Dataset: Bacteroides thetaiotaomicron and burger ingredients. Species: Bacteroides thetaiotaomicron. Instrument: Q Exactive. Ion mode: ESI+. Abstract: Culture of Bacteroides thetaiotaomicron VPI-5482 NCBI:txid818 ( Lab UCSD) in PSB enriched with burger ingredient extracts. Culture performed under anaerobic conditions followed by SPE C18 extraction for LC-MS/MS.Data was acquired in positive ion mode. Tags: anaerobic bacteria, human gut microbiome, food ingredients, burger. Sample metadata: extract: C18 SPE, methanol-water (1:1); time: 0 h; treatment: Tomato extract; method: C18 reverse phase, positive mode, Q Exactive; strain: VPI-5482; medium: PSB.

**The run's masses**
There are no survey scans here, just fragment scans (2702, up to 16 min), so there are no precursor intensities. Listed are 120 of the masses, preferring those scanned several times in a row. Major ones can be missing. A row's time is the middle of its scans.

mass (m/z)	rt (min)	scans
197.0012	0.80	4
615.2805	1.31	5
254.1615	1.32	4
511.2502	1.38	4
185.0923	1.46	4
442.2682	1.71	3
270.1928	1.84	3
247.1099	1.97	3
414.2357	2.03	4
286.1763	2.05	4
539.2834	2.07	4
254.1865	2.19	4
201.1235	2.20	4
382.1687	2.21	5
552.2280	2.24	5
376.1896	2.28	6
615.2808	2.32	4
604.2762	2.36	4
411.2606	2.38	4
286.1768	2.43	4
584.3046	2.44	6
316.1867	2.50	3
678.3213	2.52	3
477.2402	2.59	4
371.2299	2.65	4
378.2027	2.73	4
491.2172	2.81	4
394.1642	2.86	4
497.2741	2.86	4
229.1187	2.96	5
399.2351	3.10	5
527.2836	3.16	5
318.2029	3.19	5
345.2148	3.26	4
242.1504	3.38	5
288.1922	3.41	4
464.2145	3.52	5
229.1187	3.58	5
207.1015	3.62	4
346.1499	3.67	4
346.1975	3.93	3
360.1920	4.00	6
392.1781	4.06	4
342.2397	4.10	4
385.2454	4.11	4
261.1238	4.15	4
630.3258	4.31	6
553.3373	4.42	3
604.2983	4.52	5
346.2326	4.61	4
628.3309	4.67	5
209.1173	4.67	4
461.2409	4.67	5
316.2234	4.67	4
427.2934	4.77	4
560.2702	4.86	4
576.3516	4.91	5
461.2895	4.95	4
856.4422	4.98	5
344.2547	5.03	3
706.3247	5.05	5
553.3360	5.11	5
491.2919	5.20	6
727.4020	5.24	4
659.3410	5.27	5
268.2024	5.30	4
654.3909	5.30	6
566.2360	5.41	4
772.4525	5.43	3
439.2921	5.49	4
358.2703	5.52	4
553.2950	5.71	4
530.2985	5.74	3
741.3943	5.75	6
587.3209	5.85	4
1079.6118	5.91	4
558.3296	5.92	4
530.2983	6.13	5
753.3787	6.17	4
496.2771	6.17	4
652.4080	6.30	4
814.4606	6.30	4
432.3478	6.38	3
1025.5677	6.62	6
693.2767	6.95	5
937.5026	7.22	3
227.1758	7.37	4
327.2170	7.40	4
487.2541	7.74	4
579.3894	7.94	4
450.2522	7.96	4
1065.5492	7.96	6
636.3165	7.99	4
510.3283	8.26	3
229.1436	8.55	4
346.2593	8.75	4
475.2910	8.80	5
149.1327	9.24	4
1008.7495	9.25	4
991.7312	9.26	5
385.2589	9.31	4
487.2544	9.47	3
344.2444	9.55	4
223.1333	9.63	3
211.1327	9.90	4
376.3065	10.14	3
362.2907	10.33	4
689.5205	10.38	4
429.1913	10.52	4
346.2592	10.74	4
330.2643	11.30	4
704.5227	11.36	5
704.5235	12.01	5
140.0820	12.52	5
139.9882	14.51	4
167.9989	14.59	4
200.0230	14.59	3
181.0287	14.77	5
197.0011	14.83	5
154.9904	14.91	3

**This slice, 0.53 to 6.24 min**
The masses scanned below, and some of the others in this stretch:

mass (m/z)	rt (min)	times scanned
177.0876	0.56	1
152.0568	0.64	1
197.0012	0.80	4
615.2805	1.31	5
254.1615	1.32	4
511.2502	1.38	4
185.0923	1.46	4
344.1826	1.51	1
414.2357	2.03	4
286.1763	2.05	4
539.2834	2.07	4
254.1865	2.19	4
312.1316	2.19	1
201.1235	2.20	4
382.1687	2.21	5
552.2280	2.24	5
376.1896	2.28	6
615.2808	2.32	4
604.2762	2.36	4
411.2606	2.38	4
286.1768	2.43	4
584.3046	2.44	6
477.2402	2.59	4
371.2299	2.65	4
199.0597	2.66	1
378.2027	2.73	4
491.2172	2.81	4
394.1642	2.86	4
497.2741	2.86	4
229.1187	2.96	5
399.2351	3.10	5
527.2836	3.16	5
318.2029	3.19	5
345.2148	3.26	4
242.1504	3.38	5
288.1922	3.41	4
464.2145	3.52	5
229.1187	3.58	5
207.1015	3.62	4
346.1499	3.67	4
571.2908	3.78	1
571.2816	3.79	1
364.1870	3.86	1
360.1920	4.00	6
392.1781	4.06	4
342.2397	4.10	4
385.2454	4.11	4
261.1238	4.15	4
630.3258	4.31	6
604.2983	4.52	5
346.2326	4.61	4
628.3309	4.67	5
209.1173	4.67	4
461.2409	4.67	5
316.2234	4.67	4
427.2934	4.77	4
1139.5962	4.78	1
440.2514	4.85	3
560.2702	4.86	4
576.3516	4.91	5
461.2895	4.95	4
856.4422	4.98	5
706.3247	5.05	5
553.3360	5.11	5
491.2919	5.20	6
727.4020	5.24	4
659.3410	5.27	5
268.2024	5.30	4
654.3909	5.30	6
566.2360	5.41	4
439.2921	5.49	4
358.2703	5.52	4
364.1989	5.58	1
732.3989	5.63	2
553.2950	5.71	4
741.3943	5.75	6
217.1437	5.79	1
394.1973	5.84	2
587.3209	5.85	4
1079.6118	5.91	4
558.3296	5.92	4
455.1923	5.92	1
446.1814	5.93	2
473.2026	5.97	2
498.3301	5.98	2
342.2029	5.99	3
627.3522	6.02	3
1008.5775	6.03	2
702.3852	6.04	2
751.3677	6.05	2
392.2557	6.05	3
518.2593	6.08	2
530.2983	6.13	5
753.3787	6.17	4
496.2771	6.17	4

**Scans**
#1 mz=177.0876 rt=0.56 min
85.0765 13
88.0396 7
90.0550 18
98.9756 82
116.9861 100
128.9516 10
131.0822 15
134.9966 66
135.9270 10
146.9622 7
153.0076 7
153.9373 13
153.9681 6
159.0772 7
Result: Precursor loses CH2O2 to 131.0822. By mass alone: 159.0772 C6H11N2O3+, 131.0822 C5H11N2O2+, 90.0550 C3H8NO2+, 88.0396 C3H6NO2+, 85.0765 C4H9N2+. No confident formula. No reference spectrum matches.

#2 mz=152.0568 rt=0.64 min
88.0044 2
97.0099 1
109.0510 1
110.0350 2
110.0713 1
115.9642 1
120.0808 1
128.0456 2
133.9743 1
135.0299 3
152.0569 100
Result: Ion formula C5H6N5O+; adduct and structure open.

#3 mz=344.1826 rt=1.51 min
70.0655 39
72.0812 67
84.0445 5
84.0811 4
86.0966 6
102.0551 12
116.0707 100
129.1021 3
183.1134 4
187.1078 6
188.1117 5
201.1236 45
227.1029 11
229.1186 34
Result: Likely formula C15H25N3O6 ([M+H]+, ion C15H26N3O6+). Likely class: Carboxylic acids and derivatives.
Peak assignments: 70.0655 C4H8N+ | 72.0812 C4H10N+ | 84.0445 C4H6NO+ | 86.0966 C5H12N+ | 102.0551 C4H8NO2+ | 116.0707 C5H10NO2+ | 183.1134 C9H15N2O2+ | 187.1078 C8H15N2O3+ | 201.1236 C9H17N2O3+ | 227.1029 C10H15N2O4+ | 229.1186 C10H17N2O4+

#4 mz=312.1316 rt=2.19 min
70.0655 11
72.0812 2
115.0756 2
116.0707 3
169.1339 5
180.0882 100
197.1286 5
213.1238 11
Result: [M+H]+ of C12H17N5O5; probably N2,N2-Dimethylguanosine, CN(C)c1nc2c(ncn2C2OC(CO)C(O)C2O)c(=O)[nH]1 or a near isomer. Likely class: Purine nucleosides.
Structure candidates for C12H17N5O5 [M+H]+, most likely first: 38% N2,N2-Dimethylguanosine, CN(C)c1nc2c(ncn2C2OC(CO)C(O)C2O)c(=O)[nH]1 | 62% other
Peak assignments: 70.0655 C4H8N+ | 169.1339 C9H17N2O+ | 180.0882 C7H10N5O+ | 197.1286 C10H17N2O2+ | 213.1238 C10H17N2O3+

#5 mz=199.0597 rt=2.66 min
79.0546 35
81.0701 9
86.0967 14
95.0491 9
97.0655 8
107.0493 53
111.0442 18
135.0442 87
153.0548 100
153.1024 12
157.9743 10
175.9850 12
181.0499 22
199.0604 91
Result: Precursor loses H2O to 181.0499, CH2O2 to 153.0548, CH2O2 + H2O to 135.0442. By mass alone: 153.0548 C8H9O3+, 111.0442 C6H7O2+, 107.0493 C7H7O+, 97.0655 C6H9O+, 95.0491 C6H7O+, 81.0701 C6H9+, 79.0546 C6H7+. No confident formula. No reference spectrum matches.

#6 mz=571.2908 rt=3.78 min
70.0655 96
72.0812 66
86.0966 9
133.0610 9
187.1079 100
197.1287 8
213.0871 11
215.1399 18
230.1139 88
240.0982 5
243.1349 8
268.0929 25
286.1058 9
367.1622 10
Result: By mass alone: 86.0966 C5H12N+, 72.0812 C4H10N+, 70.0655 C4H8N+. No confident formula. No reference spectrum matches.

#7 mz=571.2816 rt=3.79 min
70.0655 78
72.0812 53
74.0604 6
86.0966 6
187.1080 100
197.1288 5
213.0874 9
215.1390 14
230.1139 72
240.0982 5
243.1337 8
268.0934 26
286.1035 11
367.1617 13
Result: By mass alone: 86.0966 C5H12N+, 74.0604 C3H8NO+, 72.0812 C4H10N+, 70.0655 C4H8N+. Tentative formulas, best first: C22H43N4O13+, score 0.20. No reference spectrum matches.

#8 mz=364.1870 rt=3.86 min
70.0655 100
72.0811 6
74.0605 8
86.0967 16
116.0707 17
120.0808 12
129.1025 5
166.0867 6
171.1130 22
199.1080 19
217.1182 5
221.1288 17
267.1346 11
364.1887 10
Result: Tentatively Pro-Thr-Phe, CC(O)C(NC(=O)C1CCCN1)C(=O)NC(Cc1ccccc1)C(=O)O or a related isomer (C18H25N3O5, [M+H]+).
Peak assignments: 70.0655 C4H8N+ | 72.0811 C4H10N+ | 74.0605 C3H8NO+ | 86.0967 C5H12N+ | 116.0707 C5H10NO2+ | 120.0808 C8H10N+ | 129.1025 C6H13N2O+ | 166.0867 C9H12NO2+ | 171.1130 C8H15N2O2+ | 199.1080 C9H15N2O3+ | 217.1182 C9H17N2O4+ | 221.1288 C12H17N2O2+ | 267.1346 C13H19N2O4+ | 364.1887 C18H26N3O5+ (precursor)

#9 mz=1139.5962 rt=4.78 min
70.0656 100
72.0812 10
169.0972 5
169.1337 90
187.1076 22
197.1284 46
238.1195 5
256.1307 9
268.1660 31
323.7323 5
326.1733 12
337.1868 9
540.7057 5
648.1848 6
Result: By mass alone: 169.1337 C9H17N2O+, 169.0972 C8H13N2O2+, 72.0812 C4H10N+, 70.0656 C4H8N+. No confident formula. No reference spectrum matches.

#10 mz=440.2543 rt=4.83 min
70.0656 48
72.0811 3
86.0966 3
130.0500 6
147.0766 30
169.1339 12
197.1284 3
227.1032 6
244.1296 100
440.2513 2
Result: Tentative formulas, best first: C25H34N3O4+, score 0.54. Top candidate: [M+H]+ of C25H33N3O4. Assuming C25H34N3O4+: fragment formulas: 244.1296 C10H18N3O4+, 227.1032 C10H15N2O4+, 169.1339 C9H17N2O+, 147.0766 C5H11N2O3+, 130.0500 C5H8NO3+, 70.0656 C4H8N+. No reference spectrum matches.

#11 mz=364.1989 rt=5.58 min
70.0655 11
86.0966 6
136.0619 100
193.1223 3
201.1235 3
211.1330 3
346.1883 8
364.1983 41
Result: Tentative composition C17H26N5O4+.
Peak assignments: 70.0655 C4H8N+ | 86.0966 C5H12N+ | 136.0619 C5H6N5+ | 346.1883 C17H24N5O3+ | 364.1983 C17H26N5O4+ (precursor)

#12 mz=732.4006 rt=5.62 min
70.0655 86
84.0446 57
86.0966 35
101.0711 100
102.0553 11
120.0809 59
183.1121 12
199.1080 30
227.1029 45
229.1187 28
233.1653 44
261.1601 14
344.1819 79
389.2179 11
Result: By mass alone: 120.0809 C8H10N+, 102.0553 C4H8NO2+, 101.0711 C4H9N2O+, 86.0966 C5H12N+, 84.0446 C4H6NO+, 70.0655 C4H8N+. Tentative formulas, best first: C37H58N5O8S+, score 0.10. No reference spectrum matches.

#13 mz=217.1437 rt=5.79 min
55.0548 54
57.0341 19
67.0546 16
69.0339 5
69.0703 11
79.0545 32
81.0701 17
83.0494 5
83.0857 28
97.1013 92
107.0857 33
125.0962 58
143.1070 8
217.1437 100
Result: A weak lead: MG 8:0;O, C11H22O5, [M+H-H2O]+.
Peak assignments: 55.0548 C4H7+ | 57.0341 C3H5O+ | 67.0546 C5H7+ | 69.0339 C4H5O+ | 69.0703 C5H9+ | 79.0545 C6H7+ | 81.0701 C6H9+ | 83.0494 C5H7O+ | 83.0857 C6H11+ | 97.1013 C7H13+ | 107.0857 C8H11+ | 125.0962 C8H13O+ | 143.1070 C8H15O2+ | 217.1437 C11H21O4+ (precursor)

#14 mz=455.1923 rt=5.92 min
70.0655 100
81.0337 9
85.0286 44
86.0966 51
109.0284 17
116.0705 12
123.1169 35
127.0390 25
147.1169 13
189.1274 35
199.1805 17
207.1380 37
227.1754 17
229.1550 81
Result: By mass alone: 147.1169 C11H15+, 127.0390 C6H7O3+, 123.1169 C9H15+, 116.0705 C5H10NO2+, 109.0284 C6H5O2+, 86.0966 C5H12N+, 85.0286 C4H5O2+, 81.0337 C5H5O+, 70.0655 C4H8N+. No confident formula. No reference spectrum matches.

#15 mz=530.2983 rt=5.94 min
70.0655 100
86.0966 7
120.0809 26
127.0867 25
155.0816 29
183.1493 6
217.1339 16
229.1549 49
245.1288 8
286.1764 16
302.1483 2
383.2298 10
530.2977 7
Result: Tentatively CCC(C)C(NC(=O)C1CCCN1C(=O)CNC(=O)C1CCCN1C(=O)C(N)Cc1ccccc1)C(=O)O or a related isomer (C27H39N5O6, [M+H]+). Likely class: Polypeptides.
Structure candidates for C27H39N5O6 [M+H]+, most likely first: 40% CCC(C)C(NC(=O)C1CCCN1C(=O)CNC(=O)C1CCCN1C(=O)C(N)Cc1ccccc1)C(=O)O | 4% CC(C)CC(NC(=O)C1CCCN1C(=O)CNC(=O)C1CCCN1C(=O)C(N)Cc1ccccc1)C(=O)O (in silico) | 56% other
Peak assignments: 70.0655 C4H8N+ | 86.0966 C5H12N+ | 120.0809 C8H10N+ | 127.0867 C6H11N2O+ | 155.0816 C7H11N2O2+ | 183.1493 C10H19N2O+ | 217.1339 C13H17N2O+ | 229.1549 C11H21N2O3+ | 245.1288 C14H17N2O2+ | 286.1764 C13H24N3O4+ | 383.2298 C18H31N4O5+ | 530.2977 C27H40N5O6+ (precursor)

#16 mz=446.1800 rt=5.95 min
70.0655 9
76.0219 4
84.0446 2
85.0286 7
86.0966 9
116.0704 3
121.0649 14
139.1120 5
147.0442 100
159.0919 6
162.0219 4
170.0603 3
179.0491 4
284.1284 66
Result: Tentatively O=C(C=Cc1ccc(OC2OC(CO)C(O)C(O)C2O)cc1)NCCc1ccc(O)cc1 or a related isomer (C23H27NO8, [M+H]+). Likely class: Organooxygen compounds.
Peak assignments: 70.0655 C4H8N+ | 85.0286 C4H5O2+ | 86.0966 C5H12N+ | 121.0649 C8H9O+ | 139.1120 C9H15O+ | 147.0442 C9H7O2+ | 179.0491 C13H7O+ | 284.1284 C17H18NO3+

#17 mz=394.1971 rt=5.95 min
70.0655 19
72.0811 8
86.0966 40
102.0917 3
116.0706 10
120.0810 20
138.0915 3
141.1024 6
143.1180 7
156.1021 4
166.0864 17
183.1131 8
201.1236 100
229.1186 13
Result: Tentatively Asp-Ile-Phe, CCC(C)C(NC(=O)C(N)CC(=O)O)C(=O)NC(Cc1ccccc1)C(=O)O or a related isomer (C19H27N3O6, [M+H]+). Likely class: Polypeptides.
Peak assignments: 70.0655 C4H8N+ | 72.0811 C4H10N+ | 86.0966 C5H12N+ | 116.0706 C5H10NO2+ | 120.0810 C8H10N+ | 141.1024 C7H13N2O+ | 143.1180 C7H15N2O+ | 156.1021 C8H14NO2+ | 166.0864 C9H12NO2+ | 183.1131 C9H15N2O2+ | 201.1236 C9H17N2O3+ | 229.1186 C10H17N2O4+

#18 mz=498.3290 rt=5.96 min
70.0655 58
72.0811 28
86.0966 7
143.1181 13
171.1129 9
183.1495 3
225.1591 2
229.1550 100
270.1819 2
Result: Tentatively CCC(C)C(N)C(=O)NC(C(=O)N1CCCC1C(=O)NC(C(=O)NC(C)C(=O)O)C(C)C)C(C)C or a related isomer (C24H43N5O6, [M+H]+). Likely class: Polypeptides.
Peak assignments: 70.0655 C4H8N+ | 72.0811 C4H10N+ | 86.0966 C5H12N+ | 143.1181 C7H15N2O+ | 171.1129 C8H15N2O2+ | 229.1550 C11H21N2O3+

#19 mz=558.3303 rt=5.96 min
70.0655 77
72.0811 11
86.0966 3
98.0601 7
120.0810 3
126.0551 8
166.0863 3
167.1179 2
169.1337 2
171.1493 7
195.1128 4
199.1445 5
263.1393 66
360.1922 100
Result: [M+H]+ of C29H43N5O6; probably CC(C)C(N)C(=O)NC(C(=O)N1CCCC1C(=O)N1CCCC1C(=O)NC(Cc1ccccc1)C(=O)O)C(C)C or a near isomer. Likely class: Polypeptides.
Peak assignments: 70.0655 C4H8N+ | 72.0811 C4H10N+ | 98.0601 C5H8NO+ | 126.0551 C6H8NO2+ | 171.1493 C9H19N2O+ | 195.1128 C10H15N2O2+ | 199.1445 C10H19N2O2+ | 263.1393 C14H19N2O3+ | 360.1922 C19H26N3O4+

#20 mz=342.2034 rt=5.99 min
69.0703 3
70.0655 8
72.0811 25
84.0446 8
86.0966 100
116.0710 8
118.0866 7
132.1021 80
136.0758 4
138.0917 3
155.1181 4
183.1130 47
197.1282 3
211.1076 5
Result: Likely formula C16H27N3O5 ([M+H]+, ion C16H28N3O5+). Likely class: Carboxylic acids and derivatives.
Structure candidates for C16H27N3O5 [M+H]+, most likely first: 9% CC(C)CC(NC(=O)C(NC(=O)C1CCC(=O)N1)C(C)C)C(=O)O (in silico) | 4% CCC(C)C(NC(=O)C(NC(=O)C1CCC(=O)N1)C(C)C)C(=O)O (in silico) | 87% other
Peak assignments: 70.0655 C4H8N+ | 72.0811 C4H10N+ | 84.0446 C4H6NO+ | 86.0966 C5H12N+ | 116.0710 C5H10NO2+ | 118.0866 C5H12NO2+ | 132.1021 C6H14NO2+ | 183.1130 C9H15N2O2+ | 211.1076 C10H15N2O3+

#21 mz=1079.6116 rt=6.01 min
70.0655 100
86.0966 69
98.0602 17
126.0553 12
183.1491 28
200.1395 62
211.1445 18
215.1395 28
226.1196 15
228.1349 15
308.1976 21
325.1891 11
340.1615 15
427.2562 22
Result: Tentatively CCC(C)C(NC(=O)C(N)CC(N)=O)C(=O)N1CCCC1C(=O)N1CCCC1C(=O)NC(CC(C)C)C(=O)NC(C(=O)NC(CCC(N)=O)C(=O)NC(C(=O)N1CCCC1C(=O)NC(C(=O)O)C(C)C)C(C)O)C(C)O or a related isomer (C49H82N12O15, [M+H]+).
Structure candidates for C49H82N12O15 [M+H]+, most likely first: 25% CCC(C)C(NC(=O)C(N)CC(N)=O)C(=O)N1CCCC1C(=O)N1CCCC1C(=O)NC(CC(C)C)C(=O)NC(C(=O)NC(CCC(N)=O)C(=O)NC(C(=O)N1CCCC1C(=O)NC(C(=O)O)C(C)C)C(C)O)C(C)O | 75% other
Peak assignments: 70.0655 C4H8N+ | 86.0966 C5H12N+ | 98.0602 C5H8NO+ | 126.0553 C6H8NO2+ | 183.1491 C10H19N2O+ | 200.1395 C9H18N3O2+ | 211.1445 C11H19N2O2+ | 215.1395 C10H19N2O3+ | 226.1196 C10H16N3O3+ | 228.1349 C10H18N3O3+ | 308.1976 C16H26N3O3+ | 325.1891 C16H21N8+

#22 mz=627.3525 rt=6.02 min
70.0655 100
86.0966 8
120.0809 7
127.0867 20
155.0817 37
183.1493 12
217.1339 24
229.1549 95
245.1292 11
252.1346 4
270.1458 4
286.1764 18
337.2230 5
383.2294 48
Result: [M+H]+ of C32H46N6O7; probably Isoleucine, L-prolyl-phenylalanyl-prolylglycyl-prolyl-, CCC(C)C(NC(=O)C1CCCN1C(=O)CNC(=O)C1CCCN1C(=O)C(Cc1ccccc1)NC(=O)C1CCCN1)C(=O)O or a near isomer. Likely class: Polypeptides.
Peak assignments: 70.0655 C4H8N+ | 86.0966 C5H12N+ | 120.0809 C8H10N+ | 127.0867 C6H11N2O+ | 155.0817 C7H11N2O2+ | 183.1493 C10H19N2O+ | 217.1339 C13H17N2O+ | 229.1549 C11H21N2O3+ | 245.1292 C14H17N2O2+ | 252.1346 C12H18N3O3+ | 286.1764 C13H24N3O4+ | 383.2294 C18H31N4O5+

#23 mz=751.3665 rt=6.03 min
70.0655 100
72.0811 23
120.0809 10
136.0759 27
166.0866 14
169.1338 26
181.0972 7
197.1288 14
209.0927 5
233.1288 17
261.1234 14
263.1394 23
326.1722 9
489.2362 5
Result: Tentatively CC(C)C(NC(=O)C1CCCN1C(=O)C(N)Cc1ccc(O)cc1)C(=O)NC(CCC(=O)O)C(=O)N1CCCC1C(=O)NC(Cc1ccccc1)C(=O)O or a related isomer (C38H50N6O10, [M+H]+). Likely class: Carboxylic acids and derivatives.
Peak assignments: 70.0655 C4H8N+ | 72.0811 C4H10N+ | 120.0809 C8H10N+ | 136.0759 C8H10NO+ | 166.0866 C9H12NO2+ | 169.1338 C9H17N2O+ | 181.0972 C9H13N2O2+ | 197.1288 C10H17N2O2+ | 209.0927 C10H13N2O3+ | 233.1288 C13H17N2O2+ | 261.1234 C14H17N2O3+ | 263.1394 C14H19N2O3+ | 326.1722 C15H24N3O5+

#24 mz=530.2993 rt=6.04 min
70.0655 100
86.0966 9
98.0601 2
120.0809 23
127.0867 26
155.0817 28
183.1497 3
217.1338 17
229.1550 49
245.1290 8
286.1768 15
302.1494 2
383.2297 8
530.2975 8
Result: Tentatively CCC(C)C(NC(=O)C1CCCN1C(=O)CNC(=O)C1CCCN1C(=O)C(N)Cc1ccccc1)C(=O)O or a related isomer (C27H39N5O6, [M+H]+). Likely class: Polypeptides.
Structure candidates for C27H39N5O6 [M+H]+, most likely first: 40% CCC(C)C(NC(=O)C1CCCN1C(=O)CNC(=O)C1CCCN1C(=O)C(N)Cc1ccccc1)C(=O)O | 4% CC(C)CC(NC(=O)C1CCCN1C(=O)CNC(=O)C1CCCN1C(=O)C(N)Cc1ccccc1)C(=O)O (in silico) | 56% other
Peak assignments: 70.0655 C4H8N+ | 86.0966 C5H12N+ | 120.0809 C8H10N+ | 127.0867 C6H11N2O+ | 155.0817 C7H11N2O2+ | 217.1338 C13H17N2O+ | 229.1550 C11H21N2O3+ | 245.1290 C14H17N2O2+ | 286.1768 C13H24N3O4+ | 383.2297 C18H31N4O5+ | 530.2975 C27H40N5O6+ (precursor)

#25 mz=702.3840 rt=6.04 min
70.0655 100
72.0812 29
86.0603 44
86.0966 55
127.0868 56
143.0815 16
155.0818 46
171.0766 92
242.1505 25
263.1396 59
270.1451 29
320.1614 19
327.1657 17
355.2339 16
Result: Tentative composition C34H52N7O9+.
Peak assignments: 70.0655 C4H8N+ | 72.0812 C4H10N+ | 86.0603 C4H8NO+ | 86.0966 C5H12N+ | 127.0868 C6H11N2O+ | 143.0815 C6H11N2O2+ | 155.0818 C7H11N2O2+ | 171.0766 C7H11N2O3+ | 242.1505 C11H20N3O3+ | 263.1396 C14H19N2O3+ | 270.1451 C12H20N3O4+

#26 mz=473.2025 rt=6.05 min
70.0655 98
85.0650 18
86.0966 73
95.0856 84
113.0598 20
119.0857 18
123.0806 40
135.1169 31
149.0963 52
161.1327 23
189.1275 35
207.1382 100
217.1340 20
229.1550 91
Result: Precursor loses C12H20O10 to 149.0963. By mass alone: 161.1327 C12H17+, 149.0963 C10H13O+, 135.1169 C10H15+, 123.0806 C8H11O+, 119.0857 C9H11+, 113.0598 C6H9O2+, 95.0856 C7H11+, 86.0966 C5H12N+, 85.0650 C5H9O+, 70.0655 C4H8N+. No confident formula. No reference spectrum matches.

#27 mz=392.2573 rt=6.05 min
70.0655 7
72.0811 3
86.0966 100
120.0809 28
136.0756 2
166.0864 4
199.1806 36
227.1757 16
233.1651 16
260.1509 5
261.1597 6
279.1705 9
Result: By mass alone: 120.0809 C8H10N+, 86.0966 C5H12N+, 70.0655 C4H8N+. No confident formula. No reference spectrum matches.

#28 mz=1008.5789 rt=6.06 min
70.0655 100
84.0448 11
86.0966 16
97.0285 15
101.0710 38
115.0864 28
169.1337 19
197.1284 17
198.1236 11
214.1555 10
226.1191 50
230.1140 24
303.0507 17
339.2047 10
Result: Likely formula C46H77N11O14 ([M+H]+, ion C46H78N11O14+).
Structure candidates for C46H77N11O14 [M+H]+, most likely first: 27% CCC(C)C(NC(=O)C(CCC(=O)O)NC(=O)C(CC(C)C)NC(=O)C(CCC(N)=O)NC(=O)C1CCCN1C(=O)C(N)C(C)C)C(=O)NC(C(=O)N1CCCC1C(=O)NC(CC(N)=O)C(=O)O)C(C)C | 73% other
Peak assignments: 70.0655 C4H8N+ | 84.0448 C4H6NO+ | 86.0966 C5H12N+ | 97.0285 C5H5O2+ | 101.0710 C4H9N2O+ | 115.0864 C5H11N2O+ | 169.1337 C9H17N2O+ | 197.1284 C10H17N2O2+ | 198.1236 C9H16N3O2+ | 214.1555 C10H20N3O2+ | 226.1191 C10H16N3O3+ | 230.1140 C9H16N3O4+ | 339.2047 C17H23N8+

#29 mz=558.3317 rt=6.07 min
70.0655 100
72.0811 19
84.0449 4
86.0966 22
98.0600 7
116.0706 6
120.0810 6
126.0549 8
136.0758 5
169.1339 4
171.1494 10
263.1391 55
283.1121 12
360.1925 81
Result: [M+H]+ of C29H43N5O6; probably CC(C)C(N)C(=O)NC(C(=O)N1CCCC1C(=O)N1CCCC1C(=O)NC(Cc1ccccc1)C(=O)O)C(C)C or a near isomer.
Peak assignments: 70.0655 C4H8N+ | 72.0811 C4H10N+ | 84.0449 C4H6NO+ | 86.0966 C5H12N+ | 98.0600 C5H8NO+ | 116.0706 C5H10NO2+ | 120.0810 C8H10N+ | 126.0549 C6H8NO2+ | 136.0758 C8H10NO+ | 169.1339 C9H17N2O+ | 171.1494 C9H19N2O+ | 263.1391 C14H19N2O3+ | 283.1121 C21H15O+ | 360.1925 C19H26N3O4+

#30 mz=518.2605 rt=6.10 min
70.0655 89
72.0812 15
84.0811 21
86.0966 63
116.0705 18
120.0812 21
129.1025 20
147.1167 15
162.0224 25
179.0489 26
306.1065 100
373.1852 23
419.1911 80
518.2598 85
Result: Tentative composition C23H37N5NaO7+. A better scan would help confirm this.
Structure candidates for C23H37N5O7 [M+Na]+, most likely first: 8% CCC(C)C(NC(=O)C1CCCN1C(=O)CNC(=O)C1CCC(=O)N1)C(=O)NC(C(=O)O)C(C)C (in silico) | 4% CC(C)CC(NC(=O)C1CCCN1C(=O)CNC(=O)C1CCC(=O)N1)C(=O)NC(C(=O)O)C(C)C (in silico) | 88% other
Peak assignments: 70.0655 C4H8N+ | 72.0812 C4H10N+ | 84.0811 C5H10N+ | 86.0966 C5H12N+ | 116.0705 C5H10NO2+ | 120.0812 C8H10N+ | 129.1025 C6H13N2O+ | 147.1167 C11H15+ | 179.0489 C13H7O+ | 306.1065 C12H17N3NaO5+ | 373.1852 C17H26N4NaO4+ | 419.1911 C18H28N4NaO6+ | 518.2598 C23H37N5NaO7+ (precursor)

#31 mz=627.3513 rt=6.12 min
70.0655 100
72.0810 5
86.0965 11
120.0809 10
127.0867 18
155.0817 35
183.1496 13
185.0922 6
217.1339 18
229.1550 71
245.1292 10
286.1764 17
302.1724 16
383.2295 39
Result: [M+H]+ of C32H46N6O7; probably Isoleucine, L-prolyl-phenylalanyl-prolylglycyl-prolyl-, CCC(C)C(NC(=O)C1CCCN1C(=O)CNC(=O)C1CCCN1C(=O)C(Cc1ccccc1)NC(=O)C1CCCN1)C(=O)O or a near isomer. Likely class: Polypeptides.
Peak assignments: 70.0655 C4H8N+ | 72.0810 C4H10N+ | 86.0965 C5H12N+ | 120.0809 C8H10N+ | 127.0867 C6H11N2O+ | 155.0817 C7H11N2O2+ | 183.1496 C10H19N2O+ | 185.0922 C8H13N2O3+ | 217.1339 C13H17N2O+ | 229.1550 C11H21N2O3+ | 245.1292 C14H17N2O2+ | 286.1764 C13H24N3O4+ | 302.1724 C13H24N3O5+ | 383.2295 C18H31N4O5+

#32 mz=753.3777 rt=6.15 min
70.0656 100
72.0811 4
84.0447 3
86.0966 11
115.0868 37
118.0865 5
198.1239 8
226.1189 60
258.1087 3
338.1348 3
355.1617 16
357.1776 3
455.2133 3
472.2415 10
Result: Likely formula C33H52N8O12 ([M+H]+, ion C33H53N8O12+). Likely class: Polypeptides.
Structure candidates for C33H52N8O12 [M+H]+, most likely first: 6% CC(C)CC(NC(=O)CNC(=O)C1CCC(=O)N1)C(=O)N1CCCC1C(=O)NC(CCC(N)=O)C(=O)NC(CCC(=O)O)C(=O)NC(C(=O)O)C(C)C (in silico) | 4% CCC(C)C(NC(=O)CNC(=O)C1CCC(=O)N1)C(=O)N1CCCC1C(=O)NC(CCC(N)=O)C(=O)NC(CCC(=O)O)C(=O)NC(C(=O)O)C(C)C (in silico) | 90% other
Peak assignments: 70.0656 C4H8N+ | 86.0966 C5H12N+ | 115.0868 C5H11N2O+ | 118.0865 C5H12NO2+ | 198.1239 C9H16N3O2+ | 226.1189 C10H16N3O3+ | 355.1617 C15H23N4O6+ | 472.2415 C20H34N5O8+

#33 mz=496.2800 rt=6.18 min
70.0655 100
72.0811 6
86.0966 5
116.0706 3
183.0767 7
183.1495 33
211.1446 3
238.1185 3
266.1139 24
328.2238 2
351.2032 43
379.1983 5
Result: By mass alone: 86.0966 C5H12N+, 72.0811 C4H10N+, 70.0655 C4H8N+. No confident formula. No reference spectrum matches.

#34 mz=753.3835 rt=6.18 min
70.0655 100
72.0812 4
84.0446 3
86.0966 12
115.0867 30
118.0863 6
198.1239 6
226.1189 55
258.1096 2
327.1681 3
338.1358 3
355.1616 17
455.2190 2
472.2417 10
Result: By mass alone: 118.0863 C5H12NO2+, 115.0867 C5H11N2O+, 86.0966 C5H12N+, 70.0655 C4H8N+. No confident formula. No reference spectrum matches.

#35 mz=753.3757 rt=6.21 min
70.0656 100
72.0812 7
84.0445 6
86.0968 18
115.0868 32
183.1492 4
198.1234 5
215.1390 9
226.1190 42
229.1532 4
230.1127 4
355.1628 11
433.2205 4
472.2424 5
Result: Likely formula C33H52N8O12 ([M+H]+, ion C33H53N8O12+).
Structure candidates for C33H52N8O12 [M+H]+, most likely first: 6% CC(C)CC(NC(=O)CNC(=O)C1CCC(=O)N1)C(=O)N1CCCC1C(=O)NC(CCC(N)=O)C(=O)NC(CCC(=O)O)C(=O)NC(C(=O)O)C(C)C (in silico) | 4% CCC(C)C(NC(=O)CNC(=O)C1CCC(=O)N1)C(=O)N1CCCC1C(=O)NC(CCC(N)=O)C(=O)NC(CCC(=O)O)C(=O)NC(C(=O)O)C(C)C (in silico) | 90% other
Peak assignments: 70.0656 C4H8N+ | 72.0812 C4H10N+ | 84.0445 C4H6NO+ | 86.0968 C5H12N+ | 115.0868 C5H11N2O+ | 183.1492 C10H19N2O+ | 198.1234 C9H16N3O2+ | 215.1390 C10H19N2O3+ | 226.1190 C10H16N3O3+

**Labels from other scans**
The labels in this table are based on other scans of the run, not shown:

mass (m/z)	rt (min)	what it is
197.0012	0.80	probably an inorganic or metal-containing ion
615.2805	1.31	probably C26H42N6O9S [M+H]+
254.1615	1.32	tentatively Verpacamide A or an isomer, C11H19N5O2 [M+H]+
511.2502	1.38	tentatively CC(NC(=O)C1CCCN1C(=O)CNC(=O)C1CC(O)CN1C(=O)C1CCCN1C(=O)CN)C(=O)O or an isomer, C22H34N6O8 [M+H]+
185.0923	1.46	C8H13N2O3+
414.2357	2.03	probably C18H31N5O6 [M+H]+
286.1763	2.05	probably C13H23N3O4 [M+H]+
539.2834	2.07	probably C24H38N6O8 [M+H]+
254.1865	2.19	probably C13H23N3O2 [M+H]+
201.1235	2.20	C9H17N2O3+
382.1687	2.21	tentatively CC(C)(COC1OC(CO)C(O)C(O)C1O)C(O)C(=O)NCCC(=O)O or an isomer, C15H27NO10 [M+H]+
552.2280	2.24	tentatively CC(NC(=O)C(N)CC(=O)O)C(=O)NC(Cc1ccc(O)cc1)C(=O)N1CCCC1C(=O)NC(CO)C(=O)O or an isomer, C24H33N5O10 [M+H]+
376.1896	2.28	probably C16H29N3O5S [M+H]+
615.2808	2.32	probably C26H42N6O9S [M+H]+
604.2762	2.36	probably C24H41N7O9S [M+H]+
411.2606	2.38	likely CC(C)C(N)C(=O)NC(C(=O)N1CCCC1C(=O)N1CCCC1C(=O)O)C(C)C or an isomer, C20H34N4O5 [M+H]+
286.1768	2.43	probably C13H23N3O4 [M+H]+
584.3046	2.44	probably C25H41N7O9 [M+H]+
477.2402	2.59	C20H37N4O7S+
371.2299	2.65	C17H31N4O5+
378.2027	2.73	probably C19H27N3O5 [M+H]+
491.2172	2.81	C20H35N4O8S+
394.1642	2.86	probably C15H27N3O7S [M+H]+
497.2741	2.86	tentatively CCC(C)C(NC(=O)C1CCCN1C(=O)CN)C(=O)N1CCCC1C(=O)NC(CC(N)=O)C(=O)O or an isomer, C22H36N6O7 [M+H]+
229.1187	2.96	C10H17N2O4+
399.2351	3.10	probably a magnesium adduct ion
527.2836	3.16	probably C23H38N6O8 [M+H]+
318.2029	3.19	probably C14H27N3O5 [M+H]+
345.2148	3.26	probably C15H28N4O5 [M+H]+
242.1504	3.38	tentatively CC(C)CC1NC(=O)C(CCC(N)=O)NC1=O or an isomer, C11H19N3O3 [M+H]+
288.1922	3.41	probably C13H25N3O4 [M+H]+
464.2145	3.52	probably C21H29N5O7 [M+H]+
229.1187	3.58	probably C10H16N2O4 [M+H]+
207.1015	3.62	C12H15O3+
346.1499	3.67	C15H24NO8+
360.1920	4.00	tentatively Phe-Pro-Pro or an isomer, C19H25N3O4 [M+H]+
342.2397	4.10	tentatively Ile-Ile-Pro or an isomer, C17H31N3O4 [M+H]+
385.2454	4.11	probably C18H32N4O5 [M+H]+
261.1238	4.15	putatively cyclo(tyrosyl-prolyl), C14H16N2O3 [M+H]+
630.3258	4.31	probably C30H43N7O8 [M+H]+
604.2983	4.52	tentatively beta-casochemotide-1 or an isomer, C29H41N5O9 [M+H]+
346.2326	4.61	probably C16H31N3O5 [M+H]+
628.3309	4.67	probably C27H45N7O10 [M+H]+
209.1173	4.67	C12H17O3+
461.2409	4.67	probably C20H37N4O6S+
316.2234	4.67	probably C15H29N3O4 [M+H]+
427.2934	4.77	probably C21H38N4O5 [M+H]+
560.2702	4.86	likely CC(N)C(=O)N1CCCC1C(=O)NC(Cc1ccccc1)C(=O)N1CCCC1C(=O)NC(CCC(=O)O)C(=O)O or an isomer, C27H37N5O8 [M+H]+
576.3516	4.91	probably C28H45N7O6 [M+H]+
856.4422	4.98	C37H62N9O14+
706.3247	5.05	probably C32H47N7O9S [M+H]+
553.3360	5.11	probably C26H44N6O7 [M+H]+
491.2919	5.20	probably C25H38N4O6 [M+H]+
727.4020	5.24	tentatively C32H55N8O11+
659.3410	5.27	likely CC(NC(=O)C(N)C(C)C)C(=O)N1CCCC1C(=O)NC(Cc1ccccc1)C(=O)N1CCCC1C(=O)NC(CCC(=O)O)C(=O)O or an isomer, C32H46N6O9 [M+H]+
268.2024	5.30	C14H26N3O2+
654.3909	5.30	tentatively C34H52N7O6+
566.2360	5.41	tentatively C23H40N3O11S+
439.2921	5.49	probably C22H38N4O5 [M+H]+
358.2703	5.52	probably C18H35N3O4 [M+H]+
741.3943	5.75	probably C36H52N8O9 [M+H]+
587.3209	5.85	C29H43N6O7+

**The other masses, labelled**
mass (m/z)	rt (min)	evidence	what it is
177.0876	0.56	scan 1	unlabelled
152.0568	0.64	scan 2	probably C5H6N5O+
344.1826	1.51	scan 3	probably C15H25N3O6 [M+H]+
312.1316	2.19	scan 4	likely N2,N2-Dimethylguanosine or an isomer, C12H17N5O5 [M+H]+
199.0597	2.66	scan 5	unlabelled
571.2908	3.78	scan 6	unlabelled
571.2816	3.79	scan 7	unlabelled
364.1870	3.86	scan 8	tentatively Pro-Thr-Phe or an isomer, C18H25N3O5 [M+H]+
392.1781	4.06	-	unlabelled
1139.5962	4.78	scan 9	unlabelled
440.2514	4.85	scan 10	unlabelled
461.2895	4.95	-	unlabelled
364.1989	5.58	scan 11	tentatively C17H26N5O4+
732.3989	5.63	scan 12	unlabelled
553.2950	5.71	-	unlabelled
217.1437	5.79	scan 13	tentatively MG 8:0;O, C11H22O5 [M+H-H2O]+
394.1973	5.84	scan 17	tentatively Asp-Ile-Phe or an isomer, C19H27N3O6 [M+H]+
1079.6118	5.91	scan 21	tentatively CCC(C)C(NC(=O)C(N)CC(N)=O)C(=O)N1CCCC1C(=O)N1CCCC1C(=O)NC(CC(C)C)C(=O)NC(C(=O)NC(CCC(N)=O)C(=O)NC(C(=O)N1CCCC1C(=O)NC(C(=O)O)C(C)C)C(C)O)C(C)O or an isomer, C49H82N12O15 [M+H]+
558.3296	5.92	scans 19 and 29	likely CC(C)C(N)C(=O)NC(C(=O)N1CCCC1C(=O)N1CCCC1C(=O)NC(Cc1ccccc1)C(=O)O)C(C)C or an isomer, C29H43N5O6 [M+H]+
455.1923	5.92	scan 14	unlabelled
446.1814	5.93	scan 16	tentatively O=C(C=Cc1ccc(OC2OC(CO)C(O)C(O)C2O)cc1)NCCc1ccc(O)cc1 or an isomer, C23H27NO8 [M+H]+
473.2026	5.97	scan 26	unlabelled
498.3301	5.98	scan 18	tentatively CCC(C)C(N)C(=O)NC(C(=O)N1CCCC1C(=O)NC(C(=O)NC(C)C(=O)O)C(C)C)C(C)C or an isomer, C24H43N5O6 [M+H]+
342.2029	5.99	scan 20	probably C16H27N3O5 [M+H]+
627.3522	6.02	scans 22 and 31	likely Isoleucine, L-prolyl-phenylalanyl-prolylglycyl-prolyl- or an isomer, C32H46N6O7 [M+H]+
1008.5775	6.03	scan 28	probably C46H77N11O14 [M+H]+
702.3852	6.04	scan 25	tentatively C34H52N7O9+
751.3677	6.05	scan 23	tentatively CC(C)C(NC(=O)C1CCCN1C(=O)C(N)Cc1ccc(O)cc1)C(=O)NC(CCC(=O)O)C(=O)N1CCCC1C(=O)NC(Cc1ccccc1)C(=O)O or an isomer, C38H50N6O10 [M+H]+
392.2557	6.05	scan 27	unlabelled
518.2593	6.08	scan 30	tentatively C23H37N5NaO7+
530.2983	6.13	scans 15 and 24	tentatively CCC(C)C(NC(=O)C1CCCN1C(=O)CNC(=O)C1CCCN1C(=O)C(N)Cc1ccccc1)C(=O)O or an isomer, C27H39N5O6 [M+H]+
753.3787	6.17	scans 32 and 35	probably C33H52N8O12 [M+H]+
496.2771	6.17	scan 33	unlabelled